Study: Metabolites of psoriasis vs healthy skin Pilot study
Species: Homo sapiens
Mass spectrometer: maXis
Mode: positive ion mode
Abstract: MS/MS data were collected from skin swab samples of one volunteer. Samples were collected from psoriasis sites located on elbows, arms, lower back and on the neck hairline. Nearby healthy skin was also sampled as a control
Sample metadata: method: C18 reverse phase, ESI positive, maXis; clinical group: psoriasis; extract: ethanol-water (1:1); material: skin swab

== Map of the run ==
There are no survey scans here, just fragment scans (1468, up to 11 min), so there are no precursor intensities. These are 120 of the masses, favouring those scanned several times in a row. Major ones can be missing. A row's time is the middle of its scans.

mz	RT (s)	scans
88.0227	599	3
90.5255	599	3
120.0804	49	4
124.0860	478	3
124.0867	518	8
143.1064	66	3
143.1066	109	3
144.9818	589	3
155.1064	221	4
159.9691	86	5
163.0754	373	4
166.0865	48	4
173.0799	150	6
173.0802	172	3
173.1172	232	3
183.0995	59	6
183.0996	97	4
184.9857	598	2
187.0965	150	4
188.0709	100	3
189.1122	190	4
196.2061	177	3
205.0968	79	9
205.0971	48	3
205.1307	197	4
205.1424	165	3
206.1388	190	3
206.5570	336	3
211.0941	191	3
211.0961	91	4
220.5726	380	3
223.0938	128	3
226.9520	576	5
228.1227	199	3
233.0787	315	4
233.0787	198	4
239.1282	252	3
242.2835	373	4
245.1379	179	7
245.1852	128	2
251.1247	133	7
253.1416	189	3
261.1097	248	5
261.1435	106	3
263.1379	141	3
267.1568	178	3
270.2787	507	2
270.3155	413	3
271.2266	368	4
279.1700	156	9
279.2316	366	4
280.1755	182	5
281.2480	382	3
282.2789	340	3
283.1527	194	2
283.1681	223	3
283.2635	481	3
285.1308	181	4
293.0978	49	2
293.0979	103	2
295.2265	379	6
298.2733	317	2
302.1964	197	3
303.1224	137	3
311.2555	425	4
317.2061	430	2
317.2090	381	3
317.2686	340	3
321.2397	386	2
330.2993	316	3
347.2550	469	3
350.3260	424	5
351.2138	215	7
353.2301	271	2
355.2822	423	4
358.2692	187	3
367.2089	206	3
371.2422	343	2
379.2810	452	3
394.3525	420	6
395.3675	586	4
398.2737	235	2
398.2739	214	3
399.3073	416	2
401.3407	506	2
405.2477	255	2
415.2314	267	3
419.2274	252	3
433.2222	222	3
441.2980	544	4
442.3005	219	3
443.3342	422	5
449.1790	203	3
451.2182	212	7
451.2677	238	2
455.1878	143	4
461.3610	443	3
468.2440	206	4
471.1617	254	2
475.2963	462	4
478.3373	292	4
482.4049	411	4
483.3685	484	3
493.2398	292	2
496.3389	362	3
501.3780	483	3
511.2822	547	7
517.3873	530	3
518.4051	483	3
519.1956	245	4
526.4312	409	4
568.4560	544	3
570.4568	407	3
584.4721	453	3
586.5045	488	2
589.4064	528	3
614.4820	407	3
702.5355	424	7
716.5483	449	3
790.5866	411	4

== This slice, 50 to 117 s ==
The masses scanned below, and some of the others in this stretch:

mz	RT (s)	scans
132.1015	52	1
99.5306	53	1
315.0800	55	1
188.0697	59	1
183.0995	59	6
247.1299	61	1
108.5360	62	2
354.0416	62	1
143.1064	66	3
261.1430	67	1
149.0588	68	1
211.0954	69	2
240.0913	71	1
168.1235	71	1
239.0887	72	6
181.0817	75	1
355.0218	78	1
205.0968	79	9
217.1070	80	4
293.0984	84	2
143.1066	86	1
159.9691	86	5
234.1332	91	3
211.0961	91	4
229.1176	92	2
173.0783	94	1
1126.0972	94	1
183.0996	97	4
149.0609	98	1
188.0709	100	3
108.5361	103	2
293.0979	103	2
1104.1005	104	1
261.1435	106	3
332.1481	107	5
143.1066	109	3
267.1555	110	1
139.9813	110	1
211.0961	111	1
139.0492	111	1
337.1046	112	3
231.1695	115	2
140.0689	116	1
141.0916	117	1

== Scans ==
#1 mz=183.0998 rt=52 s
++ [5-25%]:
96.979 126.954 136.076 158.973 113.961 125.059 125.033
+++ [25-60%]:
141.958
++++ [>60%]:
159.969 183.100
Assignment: Tentative composition C6H11N6O+. The call may need more than this one scan. Some main peaks are unassigned, so the spectrum may be mixed.

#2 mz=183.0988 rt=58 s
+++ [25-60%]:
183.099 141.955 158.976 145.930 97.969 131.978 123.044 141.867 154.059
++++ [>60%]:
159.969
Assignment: Likely inorganic or metal-containing ion. A better scan would help confirm this. Estimated probability 0.78.

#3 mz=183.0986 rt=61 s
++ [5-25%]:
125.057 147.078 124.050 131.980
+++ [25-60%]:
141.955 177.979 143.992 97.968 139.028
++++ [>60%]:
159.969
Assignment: Likely inorganic or metal-containing ion. A better scan would help confirm this. Estimated probability 0.78.

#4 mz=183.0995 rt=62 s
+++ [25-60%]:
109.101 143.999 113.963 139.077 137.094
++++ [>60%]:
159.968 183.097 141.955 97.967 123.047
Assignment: Likely inorganic or metal-containing ion. A better scan would help confirm this. Estimated probability 0.69.

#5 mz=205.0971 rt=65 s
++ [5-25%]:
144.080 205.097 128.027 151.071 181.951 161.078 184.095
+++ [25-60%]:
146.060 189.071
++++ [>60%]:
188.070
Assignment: [M+H]+ of C11H12N2O2; a weak lead is Tryptophan, NC(Cc1c[nH]c2ccccc12)C(=O)O or something close to it. A better scan would help confirm this. Estimated probability 0.62.
Peaks: 144.080 = C10H10N+ (CH3NO2 lost); 146.060 = C9H8NO+ (C2H5NO lost); 188.070 = C11H10NO2+ (NH3 lost); 205.097 = precursor
Ranked candidates for C11H12N2O2 [M+H]+: Tryptophan, NC(Cc1c[nH]c2ccccc12)C(=O)O, p=0.41; 2-(1H-indol-3-ylmethylamino)acetic acid, O=C(O)CNCc1c[nH]c2ccccc12, p=0.09; none of these, p=0.50

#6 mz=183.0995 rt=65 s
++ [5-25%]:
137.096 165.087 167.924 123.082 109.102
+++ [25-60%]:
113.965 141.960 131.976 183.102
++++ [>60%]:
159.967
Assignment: No confident formula. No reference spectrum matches.

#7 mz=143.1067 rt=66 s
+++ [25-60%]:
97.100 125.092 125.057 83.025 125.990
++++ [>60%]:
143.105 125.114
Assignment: Ion C8H15O2+, likely [M+H]+ of C8H14O2; structure open.

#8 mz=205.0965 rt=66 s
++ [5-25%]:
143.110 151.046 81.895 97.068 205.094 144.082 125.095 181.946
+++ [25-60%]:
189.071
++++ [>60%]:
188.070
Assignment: Composition C11H13N2O2+; not identified further. A better scan would help confirm this. Some main peaks are unassigned, so the spectrum may be mixed.

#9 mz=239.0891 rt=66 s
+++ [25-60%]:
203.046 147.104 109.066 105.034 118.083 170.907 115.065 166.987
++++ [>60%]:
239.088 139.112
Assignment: Tentative composition C10H16NaO5+. Another ion of the same compound would help confirm this.

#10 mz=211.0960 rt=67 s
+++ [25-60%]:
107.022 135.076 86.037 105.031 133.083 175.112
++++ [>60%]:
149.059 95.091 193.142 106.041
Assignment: Tentative composition C11H15O4+. A better scan would help confirm this. Some main peaks are unassigned, so the spectrum may be mixed.

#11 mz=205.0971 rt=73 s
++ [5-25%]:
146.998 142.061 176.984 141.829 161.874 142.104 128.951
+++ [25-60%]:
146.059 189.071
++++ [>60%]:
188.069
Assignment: Composition C11H13N2O2+; not identified further. Some main peaks are unassigned, so the spectrum may be mixed.

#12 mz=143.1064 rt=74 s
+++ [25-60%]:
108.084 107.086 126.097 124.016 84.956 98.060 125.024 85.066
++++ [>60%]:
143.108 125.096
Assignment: Ion C8H15O2+, likely [M+H]+ of C8H14O2; structure open.

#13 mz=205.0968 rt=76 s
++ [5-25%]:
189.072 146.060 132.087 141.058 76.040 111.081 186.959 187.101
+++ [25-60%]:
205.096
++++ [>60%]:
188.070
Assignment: Ion C11H13N2O2+, likely [M+H]+ of C11H12N2O2; structure open. Estimated probability 0.87.
Peaks: 76.040 = C2H6NO2+ (C9H7N lost); 111.081 = C7H11O+ (C4H2N2O lost); 141.058 = C10H7N+•; 146.060 = C9H8NO+ (C2H5NO lost); 188.070 = C11H10NO2+ (NH3 lost); 205.096 = precursor
Ranked candidates for C11H12N2O2 [M+H]+: Tryptophan, NC(Cc1c[nH]c2ccccc12)C(=O)O, p=0.34; 2-(1H-indol-3-ylmethylamino)acetic acid, O=C(O)CNCc1c[nH]c2ccccc12, p=0.04; none of these, p=0.62

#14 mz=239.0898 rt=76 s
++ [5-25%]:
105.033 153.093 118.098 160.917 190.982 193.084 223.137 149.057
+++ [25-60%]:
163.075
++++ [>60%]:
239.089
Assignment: Losses from the precursor: CH2O2 to 193.084. Low-mass fragments fit 118.098 C4H12N3O+. No confident formula. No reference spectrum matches.

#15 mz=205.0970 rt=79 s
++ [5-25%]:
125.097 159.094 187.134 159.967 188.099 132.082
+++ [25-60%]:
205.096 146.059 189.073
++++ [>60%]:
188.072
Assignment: Ion C11H13N2O2+, likely [M+H]+ of C11H12N2O2; structure open. Estimated probability 0.81.
Peaks: 146.059 = C9H8NO+ (C2H5NO lost); 188.072 = C11H10NO2+ (NH3 lost); 205.096 = precursor
Ranked candidates for C11H12N2O2 [M+H]+: Tryptophan, NC(Cc1c[nH]c2ccccc12)C(=O)O, p=0.25; 2-(1H-indol-3-ylmethylamino)acetic acid, O=C(O)CNCc1c[nH]c2ccccc12, p=0.04; none of these, p=0.71

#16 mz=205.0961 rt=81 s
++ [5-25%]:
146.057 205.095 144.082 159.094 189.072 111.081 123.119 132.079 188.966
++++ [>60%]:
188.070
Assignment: Losses from the precursor: NH3 to 188.070. Low-mass fragments fit 111.081 C7H11O+. No confident formula. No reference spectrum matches.

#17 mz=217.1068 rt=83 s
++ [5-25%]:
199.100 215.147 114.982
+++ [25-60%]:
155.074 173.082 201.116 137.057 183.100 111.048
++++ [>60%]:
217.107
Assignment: Tentative composition C10H17O5+. A better scan would help confirm this. Some main peaks are unassigned, so the spectrum may be mixed.

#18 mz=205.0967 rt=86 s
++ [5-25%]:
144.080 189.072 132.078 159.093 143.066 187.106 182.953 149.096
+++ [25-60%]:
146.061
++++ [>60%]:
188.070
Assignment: [M+H]+ of C11H12N2O2, probably Tryptophan, NC(Cc1c[nH]c2ccccc12)C(=O)O. A better scan would help confirm this. Estimated probability 0.82.
Peaks: 144.080 = C10H10N+ (CH3NO2 lost); 146.061 = C9H8NO+ (C2H5NO lost); 149.096 = C10H13O+ (CN2O lost); 188.070 = C11H10NO2+ (NH3 lost)
Ranked candidates for C11H12N2O2 [M+H]+: Tryptophan, NC(Cc1c[nH]c2ccccc12)C(=O)O, p=0.82; none of these, p=0.18

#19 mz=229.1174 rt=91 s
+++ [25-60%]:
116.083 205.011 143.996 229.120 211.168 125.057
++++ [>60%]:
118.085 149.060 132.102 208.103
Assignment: Low-mass fragments fit 132.102 C6H14NO2+. No confident formula. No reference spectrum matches.

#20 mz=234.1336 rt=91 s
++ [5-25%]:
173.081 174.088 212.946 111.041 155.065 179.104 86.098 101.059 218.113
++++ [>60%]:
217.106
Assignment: Composition C10H20NO5+; not identified further.

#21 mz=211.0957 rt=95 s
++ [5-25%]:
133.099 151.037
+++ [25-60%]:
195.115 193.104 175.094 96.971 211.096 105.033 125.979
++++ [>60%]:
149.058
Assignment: Tentative composition C11H15O4+. A better scan would help confirm this. Some main peaks are unassigned, so the spectrum may be mixed.

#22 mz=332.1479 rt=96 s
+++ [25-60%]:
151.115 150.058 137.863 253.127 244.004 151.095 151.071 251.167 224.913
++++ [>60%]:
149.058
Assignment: Tentative composition C18H22NO5+. A better scan would help confirm this. Some main peaks are unassigned, so the spectrum may be mixed.

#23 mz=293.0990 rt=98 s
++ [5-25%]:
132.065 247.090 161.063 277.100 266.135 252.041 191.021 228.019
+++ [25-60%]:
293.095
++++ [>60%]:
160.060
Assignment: [M+H]+ of C10H16N2O8, probably EDTA, O=C(O)CN(CCN(CC(=O)O)CC(=O)O)CC(=O)O.

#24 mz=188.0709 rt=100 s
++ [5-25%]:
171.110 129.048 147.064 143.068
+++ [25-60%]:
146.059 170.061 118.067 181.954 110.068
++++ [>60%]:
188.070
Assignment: Composition C11H10NO2+; not identified further. Some main peaks are unassigned, so the spectrum may be mixed.

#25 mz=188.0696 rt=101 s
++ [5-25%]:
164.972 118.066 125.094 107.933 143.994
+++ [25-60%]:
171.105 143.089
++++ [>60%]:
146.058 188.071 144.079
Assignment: Losses from the precursor: C2H2O to 146.058, CO2 to 144.079. Low-mass fragments fit 118.066 C8H8N+. No confident formula. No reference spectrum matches.

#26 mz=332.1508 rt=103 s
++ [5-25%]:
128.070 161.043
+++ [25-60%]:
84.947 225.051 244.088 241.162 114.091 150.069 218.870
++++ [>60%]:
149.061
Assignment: Tentative composition C18H22NO5+. A better scan would help confirm this.

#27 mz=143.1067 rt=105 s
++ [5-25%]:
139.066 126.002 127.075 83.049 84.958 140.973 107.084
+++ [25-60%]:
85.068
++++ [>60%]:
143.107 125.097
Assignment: Tentatively gamma-Octanolactone, CCCCC1CCC(=O)O1 (C8H14O2, [M+H]+). Estimated probability 0.53.
Peaks: 83.049 = C5H7O+ (C3H8O lost); 125.097 = C8H13O+ (H2O lost); 127.075 = C7H11O2+ (CH4 lost); 143.107 = precursor
Ranked candidates for C8H14O2 [M+H]+: gamma-Octanolactone, CCCCC1CCC(=O)O1, p=0.53; 1-(5-methyloxolan-2-yl)propan-2-one, CC(=O)CC1CCC(C)O1, p=0.04; 9-oxabicyclo[3.3.1]nonan-1-ol, OC12CCCC(CCC1)O2, p=0.04; none of these, p=0.39

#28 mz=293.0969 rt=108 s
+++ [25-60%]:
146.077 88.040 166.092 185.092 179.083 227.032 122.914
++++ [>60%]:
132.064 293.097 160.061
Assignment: Tentative composition C10H17N2O8+. A better scan would help confirm this.

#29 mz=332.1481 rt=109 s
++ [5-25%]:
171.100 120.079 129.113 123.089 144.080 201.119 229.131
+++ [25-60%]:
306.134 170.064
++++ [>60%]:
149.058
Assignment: Tentative composition C18H22NO5+. A better scan would help confirm this.

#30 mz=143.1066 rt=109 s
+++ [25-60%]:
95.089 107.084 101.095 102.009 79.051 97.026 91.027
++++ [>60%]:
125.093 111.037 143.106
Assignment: Ion C8H15O2+, likely [M+H]+ of C8H14O2; structure open. Some main peaks are unassigned, so the spectrum may be mixed.

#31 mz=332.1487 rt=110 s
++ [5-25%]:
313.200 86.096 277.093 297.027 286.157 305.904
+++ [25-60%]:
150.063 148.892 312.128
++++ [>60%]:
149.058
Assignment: Tentative composition C18H22NO5+. A better scan would help confirm this. Some main peaks are unassigned, so the spectrum may be mixed.

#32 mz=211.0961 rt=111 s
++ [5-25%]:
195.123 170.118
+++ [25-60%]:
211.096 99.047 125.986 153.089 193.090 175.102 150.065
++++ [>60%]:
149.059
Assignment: Tentative composition C11H15O4+. The call may need more than this one scan. Some main peaks are unassigned, so the spectrum may be mixed.

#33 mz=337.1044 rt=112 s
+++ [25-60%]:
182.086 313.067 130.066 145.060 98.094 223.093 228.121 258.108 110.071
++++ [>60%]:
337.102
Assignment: Low-mass fragments fit 145.060 C5H9N2O3+, 110.071 C5H8N3+. No confident formula. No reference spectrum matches.

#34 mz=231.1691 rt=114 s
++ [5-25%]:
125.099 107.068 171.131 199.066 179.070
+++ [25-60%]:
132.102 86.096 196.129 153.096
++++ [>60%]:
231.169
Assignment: Low-mass fragments fit 132.102 C6H14NO2+, 86.096 C5H12N+. No confident formula. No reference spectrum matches.

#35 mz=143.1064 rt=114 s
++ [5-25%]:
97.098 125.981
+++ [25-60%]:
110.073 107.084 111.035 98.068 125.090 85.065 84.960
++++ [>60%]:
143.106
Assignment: Tentative composition C8H15O2+.

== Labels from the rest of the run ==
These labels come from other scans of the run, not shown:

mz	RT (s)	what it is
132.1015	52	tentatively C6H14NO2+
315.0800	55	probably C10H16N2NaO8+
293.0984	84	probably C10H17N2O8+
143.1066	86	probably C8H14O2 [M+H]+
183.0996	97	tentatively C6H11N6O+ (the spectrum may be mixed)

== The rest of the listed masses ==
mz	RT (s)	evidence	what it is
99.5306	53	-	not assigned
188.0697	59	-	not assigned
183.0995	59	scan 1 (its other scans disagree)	tentatively C6H11N6O+ (the spectrum may be mixed)
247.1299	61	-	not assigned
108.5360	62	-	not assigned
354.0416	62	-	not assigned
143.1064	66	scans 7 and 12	probably C8H14O2 [M+H]+
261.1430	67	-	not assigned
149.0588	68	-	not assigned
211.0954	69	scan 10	tentatively C11H15O4+ (the spectrum may be mixed)
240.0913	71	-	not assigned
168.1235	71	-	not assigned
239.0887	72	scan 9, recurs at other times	tentatively C10H16NaO5+ (perhaps background, or a peak's tail)
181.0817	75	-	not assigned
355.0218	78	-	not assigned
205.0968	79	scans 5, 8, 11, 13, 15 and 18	likely Tryptophan, C11H12N2O2 [M+H]+
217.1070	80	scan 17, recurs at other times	tentatively C10H17O5+ (the spectrum may be mixed) (perhaps background, or a peak's tail)
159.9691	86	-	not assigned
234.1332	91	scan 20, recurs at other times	probably C10H20NO5+ (perhaps background, or a peak's tail)
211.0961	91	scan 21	tentatively C11H15O4+ (the spectrum may be mixed)
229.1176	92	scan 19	not assigned
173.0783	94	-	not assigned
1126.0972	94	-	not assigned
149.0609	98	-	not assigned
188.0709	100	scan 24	probably C11H10NO2+ (the spectrum may be mixed)
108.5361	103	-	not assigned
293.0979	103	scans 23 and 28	likely EDTA, C10H16N2O8 [M+H]+, usually a lab contaminant
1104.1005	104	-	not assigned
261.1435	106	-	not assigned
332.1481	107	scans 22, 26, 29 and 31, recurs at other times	tentatively C18H22NO5+ (the spectrum may be mixed) (perhaps background, or a peak's tail)
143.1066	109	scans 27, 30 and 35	tentatively gamma-Octanolactone, C8H14O2 [M+H]+
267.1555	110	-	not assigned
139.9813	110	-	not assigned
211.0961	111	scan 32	tentatively C11H15O4+ (the spectrum may be mixed)
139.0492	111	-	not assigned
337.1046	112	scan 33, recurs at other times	not assigned (perhaps background, or a peak's tail)
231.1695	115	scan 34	not assigned
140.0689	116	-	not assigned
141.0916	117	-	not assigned